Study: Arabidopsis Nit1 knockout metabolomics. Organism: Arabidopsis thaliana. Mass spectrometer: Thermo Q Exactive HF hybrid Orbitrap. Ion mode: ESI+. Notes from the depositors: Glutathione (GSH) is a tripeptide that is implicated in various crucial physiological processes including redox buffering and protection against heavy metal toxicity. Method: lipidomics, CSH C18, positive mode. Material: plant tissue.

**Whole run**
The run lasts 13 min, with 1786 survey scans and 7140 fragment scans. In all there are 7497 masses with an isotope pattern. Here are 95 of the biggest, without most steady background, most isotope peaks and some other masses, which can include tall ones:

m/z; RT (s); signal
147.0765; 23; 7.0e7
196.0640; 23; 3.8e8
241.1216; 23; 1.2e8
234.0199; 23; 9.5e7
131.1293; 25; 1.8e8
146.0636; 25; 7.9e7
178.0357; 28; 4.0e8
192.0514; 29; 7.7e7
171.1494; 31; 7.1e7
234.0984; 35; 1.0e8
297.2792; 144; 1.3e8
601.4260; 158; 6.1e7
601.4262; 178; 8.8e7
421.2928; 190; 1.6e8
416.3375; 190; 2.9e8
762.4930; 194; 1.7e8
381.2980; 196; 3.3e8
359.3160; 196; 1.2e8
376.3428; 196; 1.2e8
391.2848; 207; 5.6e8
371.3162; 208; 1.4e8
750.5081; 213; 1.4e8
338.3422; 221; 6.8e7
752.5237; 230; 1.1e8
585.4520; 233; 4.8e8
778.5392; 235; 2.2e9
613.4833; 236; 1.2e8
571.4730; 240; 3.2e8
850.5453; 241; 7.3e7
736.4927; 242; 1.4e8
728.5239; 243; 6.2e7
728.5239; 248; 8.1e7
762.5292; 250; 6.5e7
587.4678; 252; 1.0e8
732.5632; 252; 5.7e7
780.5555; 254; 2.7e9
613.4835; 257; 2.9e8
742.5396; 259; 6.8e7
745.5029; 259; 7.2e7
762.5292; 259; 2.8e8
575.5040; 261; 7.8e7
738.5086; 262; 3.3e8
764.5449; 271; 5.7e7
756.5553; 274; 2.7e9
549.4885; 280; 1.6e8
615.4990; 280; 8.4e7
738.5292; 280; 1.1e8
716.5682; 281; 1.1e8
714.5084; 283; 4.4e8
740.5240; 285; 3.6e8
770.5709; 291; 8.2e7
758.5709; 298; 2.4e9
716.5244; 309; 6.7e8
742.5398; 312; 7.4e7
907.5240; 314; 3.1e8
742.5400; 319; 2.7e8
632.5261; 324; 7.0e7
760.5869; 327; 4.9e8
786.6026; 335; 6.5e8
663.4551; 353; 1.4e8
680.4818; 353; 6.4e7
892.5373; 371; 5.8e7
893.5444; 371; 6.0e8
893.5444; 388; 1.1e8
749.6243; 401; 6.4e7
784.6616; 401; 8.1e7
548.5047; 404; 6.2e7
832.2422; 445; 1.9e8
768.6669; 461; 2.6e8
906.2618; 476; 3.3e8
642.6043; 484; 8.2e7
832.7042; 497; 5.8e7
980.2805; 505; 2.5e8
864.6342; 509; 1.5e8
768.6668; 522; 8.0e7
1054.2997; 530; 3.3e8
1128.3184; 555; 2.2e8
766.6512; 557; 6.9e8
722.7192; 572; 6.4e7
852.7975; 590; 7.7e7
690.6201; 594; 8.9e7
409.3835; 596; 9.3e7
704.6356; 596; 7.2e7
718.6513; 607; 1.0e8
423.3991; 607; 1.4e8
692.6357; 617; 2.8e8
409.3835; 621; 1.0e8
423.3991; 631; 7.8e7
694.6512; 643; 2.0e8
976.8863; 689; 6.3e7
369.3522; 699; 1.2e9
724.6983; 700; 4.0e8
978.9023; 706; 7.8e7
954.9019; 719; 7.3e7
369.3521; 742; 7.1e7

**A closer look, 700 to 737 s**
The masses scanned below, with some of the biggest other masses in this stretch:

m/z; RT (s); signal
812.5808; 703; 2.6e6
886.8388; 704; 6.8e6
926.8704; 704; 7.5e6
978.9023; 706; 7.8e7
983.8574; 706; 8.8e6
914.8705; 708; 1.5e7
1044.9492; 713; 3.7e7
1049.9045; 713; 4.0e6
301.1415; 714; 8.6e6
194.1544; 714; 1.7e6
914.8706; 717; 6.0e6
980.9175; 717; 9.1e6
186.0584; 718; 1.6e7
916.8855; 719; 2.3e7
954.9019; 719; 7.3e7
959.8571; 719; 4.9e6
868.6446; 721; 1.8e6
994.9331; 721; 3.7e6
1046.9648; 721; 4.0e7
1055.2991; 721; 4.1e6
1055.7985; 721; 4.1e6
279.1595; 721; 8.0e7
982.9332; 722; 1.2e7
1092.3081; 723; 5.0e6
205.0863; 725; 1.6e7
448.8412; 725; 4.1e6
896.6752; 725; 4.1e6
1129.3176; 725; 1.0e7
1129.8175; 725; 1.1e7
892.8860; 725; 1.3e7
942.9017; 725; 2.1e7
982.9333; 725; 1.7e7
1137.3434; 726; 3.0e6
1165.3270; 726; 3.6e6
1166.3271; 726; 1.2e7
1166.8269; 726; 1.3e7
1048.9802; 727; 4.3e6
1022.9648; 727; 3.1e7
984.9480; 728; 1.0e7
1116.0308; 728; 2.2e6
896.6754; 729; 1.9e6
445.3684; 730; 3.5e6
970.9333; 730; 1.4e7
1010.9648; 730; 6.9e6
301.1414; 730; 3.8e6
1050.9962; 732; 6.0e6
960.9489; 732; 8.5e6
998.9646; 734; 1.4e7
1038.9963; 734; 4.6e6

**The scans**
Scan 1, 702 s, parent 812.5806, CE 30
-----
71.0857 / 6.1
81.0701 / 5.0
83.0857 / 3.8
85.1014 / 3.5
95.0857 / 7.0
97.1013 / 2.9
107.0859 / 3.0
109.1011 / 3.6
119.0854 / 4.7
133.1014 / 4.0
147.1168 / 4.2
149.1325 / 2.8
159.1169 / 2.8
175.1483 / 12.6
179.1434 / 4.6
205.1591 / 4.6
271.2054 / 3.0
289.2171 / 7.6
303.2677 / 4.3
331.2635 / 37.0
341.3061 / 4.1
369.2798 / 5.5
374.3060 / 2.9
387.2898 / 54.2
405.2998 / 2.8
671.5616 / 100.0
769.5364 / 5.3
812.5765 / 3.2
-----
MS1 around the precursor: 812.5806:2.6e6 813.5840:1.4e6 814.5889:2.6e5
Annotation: Best ion formula, uncertain: C45H83NO9P+.
Peak formulas, by exact mass: 812.5765 = C45H83NO9P+ precursor | 671.5616 = C43H75O5+ | 387.2898 = C25H39O3+ | 369.2798 = C25H37O2+ | 341.3061 = C21H41O3+ | 331.2635 = C22H35O2+ | 289.2171 = C19H29O2+ | 205.1591 = C14H21O+ | 179.1434 = C12H19O+ | 175.1483 = C13H19+ | 147.1168 = C11H15+ | 133.1014 = C10H13+ | 119.0854 = C9H11+ | 95.0857 = C7H11+ | 81.0701 = C6H9+ | 71.0857 = C5H11+

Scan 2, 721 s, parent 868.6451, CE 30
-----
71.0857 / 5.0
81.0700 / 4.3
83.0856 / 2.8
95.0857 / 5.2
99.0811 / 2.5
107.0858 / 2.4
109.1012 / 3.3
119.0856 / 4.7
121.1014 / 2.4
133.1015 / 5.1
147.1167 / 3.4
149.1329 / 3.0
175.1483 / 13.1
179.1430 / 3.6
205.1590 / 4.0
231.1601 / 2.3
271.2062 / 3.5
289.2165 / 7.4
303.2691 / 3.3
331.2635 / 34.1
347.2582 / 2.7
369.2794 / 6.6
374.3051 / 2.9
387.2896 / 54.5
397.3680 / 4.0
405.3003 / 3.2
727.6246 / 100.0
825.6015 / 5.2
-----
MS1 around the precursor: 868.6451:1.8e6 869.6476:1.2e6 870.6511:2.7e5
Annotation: Neutral losses: C2H8NO4P to 727.6246. By mass alone: 133.1015 C10H13+, 95.0857 C7H11+, 71.0857 C5H11+.

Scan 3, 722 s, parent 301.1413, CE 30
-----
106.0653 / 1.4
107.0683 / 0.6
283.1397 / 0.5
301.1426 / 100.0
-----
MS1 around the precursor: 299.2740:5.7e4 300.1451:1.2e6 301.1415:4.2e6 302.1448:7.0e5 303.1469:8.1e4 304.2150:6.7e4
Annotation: Best ion formula, uncertain: C16H22NaO4+. A better scan would help confirm this.

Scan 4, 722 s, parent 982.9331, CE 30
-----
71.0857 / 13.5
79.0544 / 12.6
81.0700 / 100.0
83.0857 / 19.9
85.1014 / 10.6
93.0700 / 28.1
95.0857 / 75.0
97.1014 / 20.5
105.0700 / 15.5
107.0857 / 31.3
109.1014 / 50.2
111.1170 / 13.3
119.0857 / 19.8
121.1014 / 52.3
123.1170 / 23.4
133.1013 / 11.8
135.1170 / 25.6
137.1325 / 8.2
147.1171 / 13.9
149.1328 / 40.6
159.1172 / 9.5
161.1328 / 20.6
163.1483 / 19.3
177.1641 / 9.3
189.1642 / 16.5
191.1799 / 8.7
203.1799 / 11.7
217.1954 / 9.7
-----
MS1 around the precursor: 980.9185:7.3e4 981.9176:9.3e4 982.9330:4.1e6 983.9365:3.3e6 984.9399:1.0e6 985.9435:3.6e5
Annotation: By mass alone: 163.1483 C12H19+, 161.1328 C12H17+, 159.1172 C12H15+, 149.1328 C11H17+, 147.1171 C11H15+, 137.1325 C10H17+, 135.1170 C10H15+, 133.1013 C10H13+, 123.1170 C9H15+, 119.0857 C9H11+, 111.1170 C8H15+, 109.1014 C8H13+, 107.0857 C8H11+, 105.0700 C8H9+, 97.1014 C7H13+, 95.0857 C7H11+, 93.0700 C7H9+, 85.1014 C6H13+, 83.0857 C6H11+, 81.0700 C6H9+, 79.0544 C6H7+, 71.0857 C5H11+.

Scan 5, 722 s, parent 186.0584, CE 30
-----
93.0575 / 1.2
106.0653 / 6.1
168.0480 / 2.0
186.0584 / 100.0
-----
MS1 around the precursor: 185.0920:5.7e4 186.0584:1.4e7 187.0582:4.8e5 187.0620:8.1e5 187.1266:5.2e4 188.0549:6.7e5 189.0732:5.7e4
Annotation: Best ion formula, uncertain: C8H12NO2S+. This spectrum alone may not be enough to confirm it.
Peak formulas, by exact mass: 186.0584 = C8H12NO2S+ precursor | 168.0480 = C8H10NOS+ | 106.0653 = C7H8N+ | 93.0575 = C6H7N+•

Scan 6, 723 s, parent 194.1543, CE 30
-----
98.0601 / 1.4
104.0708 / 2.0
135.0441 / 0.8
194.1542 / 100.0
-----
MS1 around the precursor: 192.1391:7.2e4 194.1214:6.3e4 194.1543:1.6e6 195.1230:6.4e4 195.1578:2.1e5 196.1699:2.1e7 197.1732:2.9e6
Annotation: The ion is C12H20NO+. A better scan would help confirm this.

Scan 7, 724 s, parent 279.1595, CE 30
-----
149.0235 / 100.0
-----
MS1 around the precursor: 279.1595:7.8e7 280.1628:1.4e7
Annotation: Tentatively Dibutyl phthalate, CCCCOC(=O)c1ccccc1C(=O)OCCCC or a related isomer (C16H22O4, [M+H]+). Class: Benzene and substituted derivatives.
Peak formulas, by exact mass: 149.0235 = C8H5O3+
Ranked candidates for C16H22O4 [M+H]+: Dibutyl phthalate, CCCCOC(=O)c1ccccc1C(=O)OCCCC 0.47 | Octyl hydrogen phthalate, CCCCCCCCOC(=O)c1ccccc1C(=O)O 0.05 | Diisobutyl phthalate, CC(C)COC(=O)c1ccccc1C(=O)OCC(C)C 0.04 | not listed 0.44

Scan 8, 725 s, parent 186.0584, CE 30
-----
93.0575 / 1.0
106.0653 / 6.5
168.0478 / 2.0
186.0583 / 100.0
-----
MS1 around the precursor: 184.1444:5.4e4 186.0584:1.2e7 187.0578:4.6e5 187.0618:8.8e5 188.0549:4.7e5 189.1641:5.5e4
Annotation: Best ion formula, uncertain: C8H12NO2S+. This spectrum alone may not be enough to confirm it.
Peak formulas, by exact mass: 186.0583 = C8H12NO2S+ precursor | 168.0478 = C8H10NOS+ | 106.0653 = C7H8N+ | 93.0575 = C6H7N+•

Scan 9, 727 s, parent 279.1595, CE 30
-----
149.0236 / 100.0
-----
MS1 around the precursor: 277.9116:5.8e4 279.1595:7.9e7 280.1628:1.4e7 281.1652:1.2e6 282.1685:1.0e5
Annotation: Tentatively Dibutyl phthalate, CCCCOC(=O)c1ccccc1C(=O)OCCCC or a related isomer (C16H22O4, [M+H]+). Class: Benzene and substituted derivatives.
Peak formulas, by exact mass: 149.0236 = C8H5O3+
Ranked candidates for C16H22O4 [M+H]+: Dibutyl phthalate, CCCCOC(=O)c1ccccc1C(=O)OCCCC 0.47 | Diisobutyl phthalate, CC(C)COC(=O)c1ccccc1C(=O)OCC(C)C 0.04 | Octyl hydrogen phthalate, CCCCCCCCOC(=O)c1ccccc1C(=O)O 0.04 | not listed 0.45

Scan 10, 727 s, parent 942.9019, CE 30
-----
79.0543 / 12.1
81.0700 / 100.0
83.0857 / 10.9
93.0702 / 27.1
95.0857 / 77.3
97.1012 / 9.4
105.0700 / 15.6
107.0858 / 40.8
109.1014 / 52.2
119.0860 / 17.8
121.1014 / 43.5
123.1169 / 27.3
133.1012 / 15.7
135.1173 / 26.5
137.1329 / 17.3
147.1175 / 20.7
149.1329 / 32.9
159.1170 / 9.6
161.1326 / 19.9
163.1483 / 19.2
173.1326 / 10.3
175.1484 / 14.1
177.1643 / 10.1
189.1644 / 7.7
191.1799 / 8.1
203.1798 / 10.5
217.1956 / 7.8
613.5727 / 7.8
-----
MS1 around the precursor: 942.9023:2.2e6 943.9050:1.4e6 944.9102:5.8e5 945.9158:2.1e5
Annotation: Best ion formula, uncertain: C65H116NO2+.
Peak formulas, by exact mass: 613.5727 = C45H73+ | 217.1956 = C16H25+ | 203.1798 = C15H23+ | 191.1799 = C14H23+ | 189.1644 = C14H21+ | 177.1643 = C13H21+ | 175.1484 = C13H19+ | 173.1326 = C13H17+ | 163.1483 = C12H19+ | 161.1326 = C12H17+ | 159.1170 = C12H15+ | 149.1329 = C11H17+ | 147.1175 = C11H15+ | 137.1329 = C10H17+ | 135.1173 = C10H15+ | 133.1012 = C10H13+ | 123.1169 = C9H15+ | 119.0860 = C9H11+ | 109.1014 = C8H13+ | 107.0858 = C8H11+ | 105.0700 = C8H9+ | 97.1012 = C7H13+ | 95.0857 = C7H11+ | 93.0702 = C7H9+ | 83.0857 = C6H11+ | 81.0700 = C6H9+ | 79.0543 = C6H7+

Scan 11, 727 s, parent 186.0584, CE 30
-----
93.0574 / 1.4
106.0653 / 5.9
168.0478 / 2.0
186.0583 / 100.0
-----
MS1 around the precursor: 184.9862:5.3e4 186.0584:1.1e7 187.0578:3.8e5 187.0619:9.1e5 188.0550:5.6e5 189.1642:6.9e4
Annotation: Best ion formula, uncertain: C8H12NO2S+. This spectrum alone may not be enough to confirm it.
Peak formulas, by exact mass: 186.0583 = C8H12NO2S+ precursor | 168.0478 = C8H10NOS+ | 106.0653 = C7H8N+ | 93.0574 = C6H7N+•

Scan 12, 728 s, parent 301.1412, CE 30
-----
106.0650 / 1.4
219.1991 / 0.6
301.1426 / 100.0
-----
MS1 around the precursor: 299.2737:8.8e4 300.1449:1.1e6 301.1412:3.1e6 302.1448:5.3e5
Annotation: Best ion formula, uncertain: C16H22NaO4+. A better scan would help confirm this.

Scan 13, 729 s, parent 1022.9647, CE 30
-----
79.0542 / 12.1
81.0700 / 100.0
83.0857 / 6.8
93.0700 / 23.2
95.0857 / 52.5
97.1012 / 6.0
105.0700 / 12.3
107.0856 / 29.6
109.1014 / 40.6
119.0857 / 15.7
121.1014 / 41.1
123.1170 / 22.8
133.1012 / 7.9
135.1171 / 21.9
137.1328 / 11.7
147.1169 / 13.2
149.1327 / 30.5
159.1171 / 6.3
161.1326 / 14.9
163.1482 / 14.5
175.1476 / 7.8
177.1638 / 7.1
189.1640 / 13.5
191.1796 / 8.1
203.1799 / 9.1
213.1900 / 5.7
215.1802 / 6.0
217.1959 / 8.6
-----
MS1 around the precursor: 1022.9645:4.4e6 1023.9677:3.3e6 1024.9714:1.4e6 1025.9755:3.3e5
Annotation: By mass alone: 163.1482 C12H19+, 161.1326 C12H17+, 159.1171 C12H15+, 149.1327 C11H17+, 147.1169 C11H15+, 137.1328 C10H17+, 135.1171 C10H15+, 133.1012 C10H13+, 123.1170 C9H15+, 119.0857 C9H11+, 109.1014 C8H13+, 107.0856 C8H11+, 105.0700 C8H9+, 97.1012 C7H13+, 95.0857 C7H11+, 93.0700 C7H9+, 83.0857 C6H11+, 81.0700 C6H9+, 79.0542 C6H7+.

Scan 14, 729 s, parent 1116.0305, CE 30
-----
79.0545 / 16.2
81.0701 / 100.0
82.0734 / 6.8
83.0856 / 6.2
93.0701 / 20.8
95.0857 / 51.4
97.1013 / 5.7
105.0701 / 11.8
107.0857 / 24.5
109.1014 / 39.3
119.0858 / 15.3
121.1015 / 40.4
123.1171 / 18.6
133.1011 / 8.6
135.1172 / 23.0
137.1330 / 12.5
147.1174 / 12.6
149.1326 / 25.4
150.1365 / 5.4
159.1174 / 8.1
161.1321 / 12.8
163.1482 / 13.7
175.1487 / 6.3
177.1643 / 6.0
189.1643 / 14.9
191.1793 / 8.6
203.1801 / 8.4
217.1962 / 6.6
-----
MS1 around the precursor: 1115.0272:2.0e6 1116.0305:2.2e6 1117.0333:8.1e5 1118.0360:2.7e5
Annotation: By mass alone: 163.1482 C12H19+, 159.1174 C12H15+, 149.1326 C11H17+, 147.1174 C11H15+, 137.1330 C10H17+, 135.1172 C10H15+, 133.1011 C10H13+, 123.1171 C9H15+, 119.0858 C9H11+, 109.1014 C8H13+, 107.0857 C8H11+, 105.0701 C8H9+, 97.1013 C7H13+, 95.0857 C7H11+, 93.0701 C7H9+, 83.0856 C6H11+, 81.0701 C6H9+, 79.0545 C6H7+.

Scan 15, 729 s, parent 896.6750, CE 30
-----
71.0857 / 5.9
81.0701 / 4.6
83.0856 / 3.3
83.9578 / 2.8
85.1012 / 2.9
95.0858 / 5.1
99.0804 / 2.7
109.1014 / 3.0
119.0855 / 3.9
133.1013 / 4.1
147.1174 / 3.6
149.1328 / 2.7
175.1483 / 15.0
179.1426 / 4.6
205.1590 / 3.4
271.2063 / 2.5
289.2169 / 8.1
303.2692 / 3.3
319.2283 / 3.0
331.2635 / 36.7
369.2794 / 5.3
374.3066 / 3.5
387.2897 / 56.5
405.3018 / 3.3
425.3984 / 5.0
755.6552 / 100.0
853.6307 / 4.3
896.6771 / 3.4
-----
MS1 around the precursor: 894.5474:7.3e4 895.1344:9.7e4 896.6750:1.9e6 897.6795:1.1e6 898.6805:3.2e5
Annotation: Best ion formula, uncertain: C51H95NO9P+.
Peak formulas, by exact mass: 896.6771 = C51H95NO9P+ precursor | 853.6307 = C49H90O9P+ | 755.6552 = C49H87O5+ | 425.3984 = C27H53O3+ | 387.2897 = C25H39O3+ | 369.2794 = C25H37O2+ | 331.2635 = C22H35O2+ | 289.2169 = C19H29O2+ | 179.1426 = C12H19O+ | 175.1483 = C13H19+ | 133.1013 = C10H13+ | 95.0858 = C7H11+ | 81.0701 = C6H9+ | 71.0857 = C5H11+

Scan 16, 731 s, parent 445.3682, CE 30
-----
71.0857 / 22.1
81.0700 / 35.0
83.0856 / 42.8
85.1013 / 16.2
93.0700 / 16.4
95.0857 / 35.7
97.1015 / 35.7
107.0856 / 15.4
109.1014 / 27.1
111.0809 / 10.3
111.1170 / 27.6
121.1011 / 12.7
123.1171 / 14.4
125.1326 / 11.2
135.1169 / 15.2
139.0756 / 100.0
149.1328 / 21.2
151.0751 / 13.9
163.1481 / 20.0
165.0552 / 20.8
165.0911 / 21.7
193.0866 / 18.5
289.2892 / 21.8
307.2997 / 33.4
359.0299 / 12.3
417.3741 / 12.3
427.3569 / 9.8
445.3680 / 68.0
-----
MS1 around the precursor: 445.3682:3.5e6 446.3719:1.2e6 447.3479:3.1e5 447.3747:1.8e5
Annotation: The ion is C29H49O3+.
Peak formulas, by exact mass: 445.3680 = C29H49O3+ precursor | 427.3569 = C29H47O2+ | 417.3741 = C28H49O2+ | 307.2997 = C21H39O+ | 289.2892 = C21H37+ | 193.0866 = C11H13O3+ | 165.0911 = C10H13O2+ | 165.0552 = C9H9O3+ | 163.1481 = C12H19+ | 151.0751 = C9H11O2+ | 149.1328 = C11H17+ | 139.0756 = C8H11O2+ | 135.1169 = C10H15+ | 125.1326 = C9H17+ | 123.1171 = C9H15+ | 111.1170 = C8H15+ | 111.0809 = C7H11O+ | 109.1014 = C8H13+ | 107.0856 = C8H11+ | 97.1015 = C7H13+ | 95.0857 = C7H11+ | 93.0700 = C7H9+ | 85.1013 = C6H13+ | 83.0856 = C6H11+ | 81.0700 = C6H9+ | 71.0857 = C5H11+

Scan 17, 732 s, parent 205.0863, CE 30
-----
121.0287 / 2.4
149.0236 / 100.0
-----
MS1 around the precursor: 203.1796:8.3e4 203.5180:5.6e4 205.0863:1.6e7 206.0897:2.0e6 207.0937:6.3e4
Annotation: The ion is C12H13O3+.
Peak formulas, by exact mass: 149.0236 = C8H5O3+

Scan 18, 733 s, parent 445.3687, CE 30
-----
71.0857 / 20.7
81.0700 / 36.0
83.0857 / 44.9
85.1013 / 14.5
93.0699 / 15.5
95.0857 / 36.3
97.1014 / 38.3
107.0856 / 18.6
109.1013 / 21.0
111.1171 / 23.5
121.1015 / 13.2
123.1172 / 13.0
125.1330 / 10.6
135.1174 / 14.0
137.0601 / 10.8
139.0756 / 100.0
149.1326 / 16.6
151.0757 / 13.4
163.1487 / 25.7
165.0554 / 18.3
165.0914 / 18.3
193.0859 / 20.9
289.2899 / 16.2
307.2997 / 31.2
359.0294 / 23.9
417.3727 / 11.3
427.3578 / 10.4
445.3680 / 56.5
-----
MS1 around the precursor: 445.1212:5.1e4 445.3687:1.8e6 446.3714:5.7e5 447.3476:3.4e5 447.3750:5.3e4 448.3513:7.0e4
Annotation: The ion is C29H49O3+.
Peak formulas, by exact mass: 445.3680 = C29H49O3+ precursor | 427.3578 = C29H47O2+ | 417.3727 = C28H49O2+ | 307.2997 = C21H39O+ | 289.2899 = C21H37+ | 193.0859 = C11H13O3+ | 165.0914 = C10H13O2+ | 165.0554 = C9H9O3+ | 163.1487 = C12H19+ | 151.0757 = C9H11O2+ | 149.1326 = C11H17+ | 139.0756 = C8H11O2+ | 137.0601 = C8H9O2+ | 135.1174 = C10H15+ | 125.1330 = C9H17+ | 123.1172 = C9H15+ | 111.1171 = C8H15+ | 109.1013 = C8H13+ | 107.0856 = C8H11+ | 97.1014 = C7H13+ | 95.0857 = C7H11+ | 93.0699 = C7H9+ | 85.1013 = C6H13+ | 83.0857 = C6H11+ | 81.0700 = C6H9+ | 71.0857 = C5H11+

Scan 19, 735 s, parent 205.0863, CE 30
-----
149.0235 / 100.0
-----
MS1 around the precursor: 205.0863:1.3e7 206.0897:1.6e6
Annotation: The ion is C12H13O3+.
Peak formulas, by exact mass: 149.0235 = C8H5O3+

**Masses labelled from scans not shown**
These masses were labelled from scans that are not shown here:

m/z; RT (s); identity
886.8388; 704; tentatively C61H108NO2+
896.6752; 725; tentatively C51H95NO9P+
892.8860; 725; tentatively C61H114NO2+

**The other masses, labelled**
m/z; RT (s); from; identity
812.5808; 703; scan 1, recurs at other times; tentatively C45H83NO9P+ (perhaps background, or a peak's tail)
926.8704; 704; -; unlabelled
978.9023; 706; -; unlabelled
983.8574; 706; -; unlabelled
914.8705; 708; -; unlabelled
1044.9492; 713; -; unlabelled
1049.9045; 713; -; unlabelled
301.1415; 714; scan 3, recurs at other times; tentatively C16H22NaO4+ (perhaps background, or a peak's tail)
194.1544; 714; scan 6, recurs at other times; probably C12H20NO+ (perhaps background, or a peak's tail)
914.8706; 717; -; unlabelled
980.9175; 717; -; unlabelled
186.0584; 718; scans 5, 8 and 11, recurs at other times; tentatively C8H12NO2S+ (perhaps background, or a peak's tail)
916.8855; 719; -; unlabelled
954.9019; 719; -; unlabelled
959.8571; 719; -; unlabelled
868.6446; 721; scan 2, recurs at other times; unlabelled (perhaps background, or a peak's tail)
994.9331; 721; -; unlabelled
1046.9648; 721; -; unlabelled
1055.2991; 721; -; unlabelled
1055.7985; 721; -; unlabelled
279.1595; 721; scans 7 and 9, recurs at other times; tentatively Dibutyl phthalate or an isomer, C16H22O4 [M+H]+, usually a lab contaminant (perhaps background, or a peak's tail)
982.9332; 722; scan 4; unlabelled
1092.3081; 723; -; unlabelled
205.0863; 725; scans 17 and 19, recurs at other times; C12H13O3+ (perhaps background, or a peak's tail)
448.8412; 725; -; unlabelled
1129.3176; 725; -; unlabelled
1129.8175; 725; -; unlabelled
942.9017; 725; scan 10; tentatively C65H116NO2+
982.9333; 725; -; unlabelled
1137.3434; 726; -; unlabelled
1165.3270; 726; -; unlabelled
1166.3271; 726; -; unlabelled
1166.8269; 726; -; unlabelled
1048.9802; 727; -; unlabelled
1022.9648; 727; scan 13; unlabelled
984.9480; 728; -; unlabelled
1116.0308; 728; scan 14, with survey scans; probably an isotope peak of 1115.0271
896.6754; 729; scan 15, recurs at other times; tentatively C51H95NO9P+ (perhaps background, or a peak's tail)
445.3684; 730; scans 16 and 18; C29H49O3+
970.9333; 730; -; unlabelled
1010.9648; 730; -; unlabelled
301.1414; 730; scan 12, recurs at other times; tentatively C16H22NaO4+ (perhaps background, or a peak's tail)
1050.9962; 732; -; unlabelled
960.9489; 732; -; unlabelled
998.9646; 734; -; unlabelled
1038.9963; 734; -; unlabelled